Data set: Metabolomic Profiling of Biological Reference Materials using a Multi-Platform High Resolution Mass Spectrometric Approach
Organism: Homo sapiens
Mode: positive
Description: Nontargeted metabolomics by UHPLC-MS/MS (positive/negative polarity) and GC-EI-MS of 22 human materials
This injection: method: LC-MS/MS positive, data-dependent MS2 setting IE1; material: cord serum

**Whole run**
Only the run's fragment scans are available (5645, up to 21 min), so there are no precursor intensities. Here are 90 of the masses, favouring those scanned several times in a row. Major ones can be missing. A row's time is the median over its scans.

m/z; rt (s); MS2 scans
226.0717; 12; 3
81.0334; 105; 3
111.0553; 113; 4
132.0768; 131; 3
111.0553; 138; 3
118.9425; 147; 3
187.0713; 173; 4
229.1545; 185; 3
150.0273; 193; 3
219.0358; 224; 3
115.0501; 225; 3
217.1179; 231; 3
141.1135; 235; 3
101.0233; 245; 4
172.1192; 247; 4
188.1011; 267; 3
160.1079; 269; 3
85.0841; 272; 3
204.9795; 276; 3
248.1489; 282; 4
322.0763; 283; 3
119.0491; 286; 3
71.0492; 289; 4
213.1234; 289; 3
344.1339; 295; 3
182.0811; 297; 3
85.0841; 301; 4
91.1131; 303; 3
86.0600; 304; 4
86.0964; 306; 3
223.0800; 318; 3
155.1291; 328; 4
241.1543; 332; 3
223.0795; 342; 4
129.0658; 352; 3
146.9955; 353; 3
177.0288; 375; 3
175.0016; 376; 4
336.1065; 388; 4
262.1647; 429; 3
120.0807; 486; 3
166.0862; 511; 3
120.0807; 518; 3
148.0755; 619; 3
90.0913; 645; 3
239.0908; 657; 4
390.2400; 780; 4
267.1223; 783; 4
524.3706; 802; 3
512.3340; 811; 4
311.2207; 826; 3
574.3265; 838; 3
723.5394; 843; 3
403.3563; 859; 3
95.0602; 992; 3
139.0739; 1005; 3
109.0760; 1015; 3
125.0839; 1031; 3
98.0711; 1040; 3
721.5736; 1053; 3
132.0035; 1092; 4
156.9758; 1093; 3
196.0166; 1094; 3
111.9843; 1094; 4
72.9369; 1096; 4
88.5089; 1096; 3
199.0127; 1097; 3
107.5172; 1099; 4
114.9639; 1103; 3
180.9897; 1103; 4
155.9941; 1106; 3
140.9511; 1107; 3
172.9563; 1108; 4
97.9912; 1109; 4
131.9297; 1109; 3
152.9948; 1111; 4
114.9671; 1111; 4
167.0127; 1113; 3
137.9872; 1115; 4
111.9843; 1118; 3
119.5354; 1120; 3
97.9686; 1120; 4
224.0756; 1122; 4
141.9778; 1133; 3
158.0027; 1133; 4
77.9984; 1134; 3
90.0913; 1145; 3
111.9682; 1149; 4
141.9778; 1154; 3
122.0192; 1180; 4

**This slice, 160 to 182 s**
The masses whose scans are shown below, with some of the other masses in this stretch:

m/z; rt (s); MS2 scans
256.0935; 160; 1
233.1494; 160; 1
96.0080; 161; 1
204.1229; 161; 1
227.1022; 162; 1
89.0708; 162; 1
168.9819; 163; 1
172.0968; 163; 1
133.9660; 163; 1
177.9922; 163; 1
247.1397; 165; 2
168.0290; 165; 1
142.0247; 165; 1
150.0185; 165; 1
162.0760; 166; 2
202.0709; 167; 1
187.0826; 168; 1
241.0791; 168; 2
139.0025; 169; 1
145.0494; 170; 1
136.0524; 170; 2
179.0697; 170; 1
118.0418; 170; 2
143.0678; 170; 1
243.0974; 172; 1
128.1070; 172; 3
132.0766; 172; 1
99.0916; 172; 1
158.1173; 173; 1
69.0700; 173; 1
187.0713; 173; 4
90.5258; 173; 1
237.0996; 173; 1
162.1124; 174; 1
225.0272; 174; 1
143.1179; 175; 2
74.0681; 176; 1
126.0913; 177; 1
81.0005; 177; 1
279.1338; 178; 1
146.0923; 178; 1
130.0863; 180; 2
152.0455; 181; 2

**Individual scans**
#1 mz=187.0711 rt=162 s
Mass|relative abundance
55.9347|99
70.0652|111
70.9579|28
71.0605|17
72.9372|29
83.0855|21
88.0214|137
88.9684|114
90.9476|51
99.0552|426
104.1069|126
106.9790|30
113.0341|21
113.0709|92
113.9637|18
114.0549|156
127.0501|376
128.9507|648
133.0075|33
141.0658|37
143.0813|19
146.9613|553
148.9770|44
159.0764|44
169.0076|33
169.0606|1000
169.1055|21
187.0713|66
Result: Likely formula C7H10N2O4 ([M+H]+, ion C7H11N2O4+).
Peak formulas, by exact mass: 70.0652 C4H8N+ (C3H3NO4 lost); 99.0552 C4H7N2O+ (C3H4O3 lost); 113.0709 C5H9N2O+ (C2H2O3 lost); 114.0549 C5H8NO2+ (C2H3NO2 lost); 127.0501 C5H7N2O2+ (C2H4O2 lost); 159.0764 C6H11N2O3+ (CO lost); 169.0606 C7H9N2O3+ (H2O lost); 187.0713 C7H11N2O4+ (precursor)
Candidates for C7H10N2O4 [M+H]+, with the chance of each: aspartyl-alanyl-diketopiperazine, CC1NC(=O)C(CC(=O)O)NC1=O (0.18); not listed (0.82)

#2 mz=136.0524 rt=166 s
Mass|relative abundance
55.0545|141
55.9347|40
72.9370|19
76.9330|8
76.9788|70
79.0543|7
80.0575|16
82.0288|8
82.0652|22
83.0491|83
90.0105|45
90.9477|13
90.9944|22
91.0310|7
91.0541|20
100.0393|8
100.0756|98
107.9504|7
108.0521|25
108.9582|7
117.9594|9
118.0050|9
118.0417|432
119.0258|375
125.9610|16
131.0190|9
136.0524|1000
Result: Ion formula probably C5H11ClNO+.
Peak formulas, by exact mass: 55.0545 C4H7+ (CH4ClNO lost); 76.9788 C2H2ClO+ (C3H9N lost); 82.0652 C5H8N+; 90.0105 C3H5ClN+ (C2H6O lost); 90.9944 C3H4ClO+ (C2H7N lost); 100.0756 C5H10NO+ (HCl lost); 118.0417 C5H9ClN+ (H2O lost); 119.0258 C5H8ClO+ (NH3 lost); 136.0524 C5H11ClNO+ (precursor)
Candidates for C5H10ClNO [M+H]+, with the chance of each: 5-aminopentanoyl chloride, NCCCCC(=O)Cl (0.15); 5-amino-1-chloropentan-2-one, NCCCC(=O)CCl (0.08); 2-aminopentanoyl chloride, CCCC(N)C(=O)Cl (0.04); not listed (0.73)

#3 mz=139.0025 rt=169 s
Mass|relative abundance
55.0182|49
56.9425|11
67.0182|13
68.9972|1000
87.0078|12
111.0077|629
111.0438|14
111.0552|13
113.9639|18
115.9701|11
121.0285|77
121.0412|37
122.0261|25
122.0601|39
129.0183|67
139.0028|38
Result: The ion is C6H3O4+.
Peak formulas, by exact mass: 55.0182 C3H3O+ (C3O3 lost); 68.9972 C3HO2+ (C3H2O2 lost); 111.0077 C5H3O3+ (CO lost); 139.0028 C6H3O4+ (precursor)
Candidates for C6H4O5 [M+H-H2O]+, with the chance of each: 2-hydroxy-6-oxopyran-4-carboxylic acid, O=C(O)c1cc(O)oc(=O)c1 (0.05); 4-hydroxy-6-oxopyran-3-carboxylic acid, O=C(O)c1coc(=O)cc1O (0.05); 4-hydroxy-6-oxopyran-2-carboxylic acid, O=C(O)c1cc(O)cc(=O)o1 (0.04); not listed (0.86)

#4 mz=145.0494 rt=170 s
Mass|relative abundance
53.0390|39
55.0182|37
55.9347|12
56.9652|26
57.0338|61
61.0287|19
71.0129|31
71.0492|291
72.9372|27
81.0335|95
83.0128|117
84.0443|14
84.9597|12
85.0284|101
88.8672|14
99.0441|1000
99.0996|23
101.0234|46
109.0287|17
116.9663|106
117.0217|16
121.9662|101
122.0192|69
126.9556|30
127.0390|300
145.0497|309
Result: The ion is C6H9O4+.
Peak formulas, by exact mass: 57.0338 C3H5O+ (C3H4O3 lost); 71.0492 C4H7O+ (C2H2O3 lost); 81.0335 C5H5O+ (CH2O2 + H2O lost); 83.0128 C4H3O2+ (C2H6O2 lost); 85.0284 C4H5O2+ (C2H4O2 lost); 99.0441 C5H7O2+ (CH2O2 lost); 101.0234 C4H5O3+ (C2H4O lost); 127.0390 C6H7O3+ (H2O lost); 145.0497 C6H9O4+ (precursor)

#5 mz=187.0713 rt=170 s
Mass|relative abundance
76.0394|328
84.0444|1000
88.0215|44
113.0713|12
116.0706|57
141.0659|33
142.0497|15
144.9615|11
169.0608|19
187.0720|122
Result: The ion is C7H11N2O4+.
Peak formulas, by exact mass: 76.0394 C2H6NO2+ (C5H5NO2 lost); 84.0444 C4H6NO+ (C3H5NO3 lost); 116.0706 C5H10NO2+ (C2HNO2 lost); 187.0720 C7H11N2O4+ (precursor)
Candidates, with the chance of each: NC(CCC(=O)O)C(=O)NCC(=O)O as [M+H-H2O]+ (0.28); Pyroglutamylglycine, O=C(O)CNC(=O)C1CCC(O)=N1 as [M+H]+ (0.19); not listed (0.53)

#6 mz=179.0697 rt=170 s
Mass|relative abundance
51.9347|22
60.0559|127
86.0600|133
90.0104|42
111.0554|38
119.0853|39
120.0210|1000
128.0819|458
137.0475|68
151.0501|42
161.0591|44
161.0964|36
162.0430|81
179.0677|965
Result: Low-mass fragments fit 128.0819 C5H10N3O+, 86.0600 C4H8NO+. No formula scored well. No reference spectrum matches.

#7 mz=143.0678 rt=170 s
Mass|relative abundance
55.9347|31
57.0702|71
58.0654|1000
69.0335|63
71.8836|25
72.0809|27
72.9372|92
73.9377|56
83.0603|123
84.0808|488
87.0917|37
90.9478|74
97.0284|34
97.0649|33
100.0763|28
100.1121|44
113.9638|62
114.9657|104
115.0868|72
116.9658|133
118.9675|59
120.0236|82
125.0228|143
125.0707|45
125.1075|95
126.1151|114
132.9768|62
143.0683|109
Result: Low-mass fragments fit 83.0603 C4H7N2+, 69.0335 C4H5O+, 57.0702 C4H9+. No formula scored well. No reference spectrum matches.

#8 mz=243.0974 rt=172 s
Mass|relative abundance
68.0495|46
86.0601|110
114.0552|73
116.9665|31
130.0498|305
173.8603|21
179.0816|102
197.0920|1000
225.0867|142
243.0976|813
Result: Likely formula C10H14N2O5 ([M+H]+, ion C10H15N2O5+). Likely class: Carboxylic acids and derivatives.
Peak formulas, by exact mass: 68.0495 C4H6N+ (C6H9NO5 lost); 86.0601 C4H8NO+ (C6H7NO4 lost); 114.0552 C5H8NO2+ (C5H7NO3 lost); 130.0498 C5H8NO3+ (C5H7NO2 lost); 179.0816 C9H11N2O2+ (CH2O2 + H2O lost); 197.0920 C9H13N2O3+ (CH2O2 lost); 225.0867 C10H13N2O4+ (H2O lost); 243.0976 C10H15N2O5+ (precursor)

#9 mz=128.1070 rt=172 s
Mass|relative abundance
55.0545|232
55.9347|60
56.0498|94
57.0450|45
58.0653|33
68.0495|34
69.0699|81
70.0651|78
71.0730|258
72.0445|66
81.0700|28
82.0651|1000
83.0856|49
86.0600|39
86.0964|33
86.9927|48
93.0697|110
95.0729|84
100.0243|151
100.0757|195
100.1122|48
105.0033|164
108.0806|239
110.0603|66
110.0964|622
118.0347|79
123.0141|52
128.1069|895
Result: The ion is C7H14NO+.
Peak formulas, by exact mass: 55.0545 C4H7+ (C3H7NO lost); 56.0498 C3H6N+ (C4H8O lost); 69.0699 C5H9+ (C2H5NO lost); 70.0651 C4H8N+ (C3H6O lost); 72.0445 C3H6NO+ (C4H8 lost); 82.0651 C5H8N+ (C2H6O lost); 83.0856 C6H11+ (CH3NO lost); 93.0697 C7H9+ (H2O + NH3 lost); 100.0757 C5H10NO+ (C2H4 lost); 100.1122 C6H14N+ (CO lost); 110.0964 C7H12N+ (H2O lost); 128.1069 C7H14NO+ (precursor)

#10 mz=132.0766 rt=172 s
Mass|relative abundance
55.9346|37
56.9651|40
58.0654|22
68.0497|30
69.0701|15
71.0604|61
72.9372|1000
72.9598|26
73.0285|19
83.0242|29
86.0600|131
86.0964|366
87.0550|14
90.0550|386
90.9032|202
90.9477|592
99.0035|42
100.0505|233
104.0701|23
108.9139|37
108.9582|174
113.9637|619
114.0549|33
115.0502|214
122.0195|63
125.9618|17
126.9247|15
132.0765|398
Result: Likely formula C4H9N3O2 ([M+H]+, ion C4H10N3O2+). Much of the strong signal is not assigned to this ion.

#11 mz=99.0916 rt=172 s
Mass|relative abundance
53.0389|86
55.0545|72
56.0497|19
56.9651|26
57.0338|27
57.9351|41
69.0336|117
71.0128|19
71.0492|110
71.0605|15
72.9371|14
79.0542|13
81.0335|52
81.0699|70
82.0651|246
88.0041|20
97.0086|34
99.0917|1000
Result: Likely formula C5H10N2 ([M+H]+, ion C5H11N2+).

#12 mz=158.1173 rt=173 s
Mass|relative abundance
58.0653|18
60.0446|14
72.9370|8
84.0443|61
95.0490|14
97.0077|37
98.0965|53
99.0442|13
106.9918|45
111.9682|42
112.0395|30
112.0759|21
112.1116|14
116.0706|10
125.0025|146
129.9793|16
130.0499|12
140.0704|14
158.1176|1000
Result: The ion is C8H16NO2+. This scan alone may not settle the call.

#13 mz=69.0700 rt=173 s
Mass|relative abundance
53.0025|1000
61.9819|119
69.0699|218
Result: Ion formula probably C5H9+. This scan alone may not settle the call.

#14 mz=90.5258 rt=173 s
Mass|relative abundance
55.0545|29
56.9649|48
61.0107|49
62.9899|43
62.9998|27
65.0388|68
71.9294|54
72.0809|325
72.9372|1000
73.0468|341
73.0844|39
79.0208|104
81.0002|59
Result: No formula scored well. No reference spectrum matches.

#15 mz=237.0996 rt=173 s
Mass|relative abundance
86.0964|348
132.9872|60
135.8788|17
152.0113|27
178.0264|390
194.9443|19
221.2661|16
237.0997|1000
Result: Neutral losses: C3H9N to 178.0264. Low-mass fragments fit 86.0964 C5H12N+. Often a marker: 86.0964 (leucine or isoleucine immonium); isomers are possible. No formula scored well. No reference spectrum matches.

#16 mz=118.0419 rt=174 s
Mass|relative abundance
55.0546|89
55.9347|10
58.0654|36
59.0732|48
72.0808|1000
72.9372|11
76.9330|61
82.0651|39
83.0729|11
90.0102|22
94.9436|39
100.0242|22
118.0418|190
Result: Low-mass fragments fit 55.0546 C4H7+. No formula scored well. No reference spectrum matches.

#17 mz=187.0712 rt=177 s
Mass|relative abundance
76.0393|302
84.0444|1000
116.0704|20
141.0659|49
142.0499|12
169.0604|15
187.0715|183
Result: The ion is C7H11N2O4+.
Peak formulas, by exact mass: 76.0393 C2H6NO2+ (C5H5NO2 lost); 84.0444 C4H6NO+ (C3H5NO3 lost); 141.0659 C6H9N2O2+ (CH2O2 lost); 187.0715 C7H11N2O4+ (precursor)
Candidates, with the chance of each: NC(CCC(=O)O)C(=O)NCC(=O)O as [M+H-H2O]+ (0.28); Pyroglutamylglycine, O=C(O)CNC(=O)C1CCC(O)=N1 as [M+H]+ (0.19); not listed (0.53)

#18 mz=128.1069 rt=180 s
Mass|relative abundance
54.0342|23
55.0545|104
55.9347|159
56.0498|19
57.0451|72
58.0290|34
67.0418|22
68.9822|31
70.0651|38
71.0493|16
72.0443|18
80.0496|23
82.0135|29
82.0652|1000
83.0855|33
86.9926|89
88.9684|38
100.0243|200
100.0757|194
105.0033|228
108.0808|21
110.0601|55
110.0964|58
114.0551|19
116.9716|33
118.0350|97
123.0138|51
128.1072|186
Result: The ion is C7H14NO+.
Peak formulas, by exact mass: 55.0545 C4H7+ (C3H7NO lost); 82.0652 C5H8N+ (C2H6O lost); 100.0757 C5H10NO+ (C2H4 lost); 110.0964 C7H12N+ (H2O lost); 128.1072 C7H14NO+ (precursor)
Candidates for C7H13NO [M+H]+, with the chance of each: 3-imino-5-methylhexan-2-one, CC(=O)C(=N)CC(C)C (0.11); 1-(pyrrolidin-1-yl)propan-2-one, CC(=O)CN1CCCC1 (0.03); not listed (0.86)

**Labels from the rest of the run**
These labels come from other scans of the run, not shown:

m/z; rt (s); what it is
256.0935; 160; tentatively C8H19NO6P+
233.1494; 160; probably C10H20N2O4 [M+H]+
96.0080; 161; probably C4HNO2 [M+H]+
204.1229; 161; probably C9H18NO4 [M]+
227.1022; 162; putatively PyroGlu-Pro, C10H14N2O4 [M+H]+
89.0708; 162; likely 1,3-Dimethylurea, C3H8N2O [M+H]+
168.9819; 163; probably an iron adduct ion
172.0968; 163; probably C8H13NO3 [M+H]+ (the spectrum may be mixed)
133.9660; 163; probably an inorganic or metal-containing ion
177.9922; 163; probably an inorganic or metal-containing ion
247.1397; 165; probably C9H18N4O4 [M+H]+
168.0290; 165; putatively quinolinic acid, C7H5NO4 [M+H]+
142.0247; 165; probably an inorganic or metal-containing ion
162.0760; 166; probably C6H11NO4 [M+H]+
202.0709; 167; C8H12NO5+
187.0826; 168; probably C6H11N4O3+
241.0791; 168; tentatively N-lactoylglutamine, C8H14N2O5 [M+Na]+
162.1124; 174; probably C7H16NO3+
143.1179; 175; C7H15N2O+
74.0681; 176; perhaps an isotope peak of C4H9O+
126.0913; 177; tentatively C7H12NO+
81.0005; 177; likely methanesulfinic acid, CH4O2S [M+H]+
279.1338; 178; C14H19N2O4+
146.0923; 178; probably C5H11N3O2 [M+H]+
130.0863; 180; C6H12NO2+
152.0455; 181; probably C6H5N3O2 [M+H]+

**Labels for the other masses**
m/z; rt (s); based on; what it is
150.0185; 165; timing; probably [M+H-H2O]+ of the molecule that gives 168.0290 (putatively quinolinic acid)
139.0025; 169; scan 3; C6H3O4+
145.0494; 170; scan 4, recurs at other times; C6H9O4+ (perhaps background, or a peak's tail)
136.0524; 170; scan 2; tentatively C5H11ClNO+
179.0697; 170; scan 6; not assigned
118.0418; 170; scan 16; not assigned
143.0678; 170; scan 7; not assigned
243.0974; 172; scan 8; probably C10H14N2O5 [M+H]+
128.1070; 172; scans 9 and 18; C7H14NO+
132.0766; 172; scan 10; probably C4H9N3O2 [M+H]+ (the spectrum may be mixed)
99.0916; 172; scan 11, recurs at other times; probably C5H10N2 [M+H]+ (perhaps background, or a peak's tail)
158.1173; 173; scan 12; probably C8H16NO2+
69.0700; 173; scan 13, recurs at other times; tentatively C5H9+ (perhaps background, or a peak's tail)
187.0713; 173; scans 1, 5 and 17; probably C7H10N2O4 [M+H]+
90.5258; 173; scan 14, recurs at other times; not assigned (perhaps background, or a peak's tail)
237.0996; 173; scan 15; not assigned
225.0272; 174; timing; probably [M+K]+ of the molecule that gives 187.0713 (C7H10N2O4)

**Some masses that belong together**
- At 165 s, 2 masses probably come from one molecule, putatively quinolinic acid (C7H5NO4): 168.0290 [M+H]+ and 150.0185 [M+H-H2O]+.
- At 173 s, 2 masses probably come from one molecule, C7H10N2O4: 187.0713 [M+H]+ and 225.0272 [M+K]+.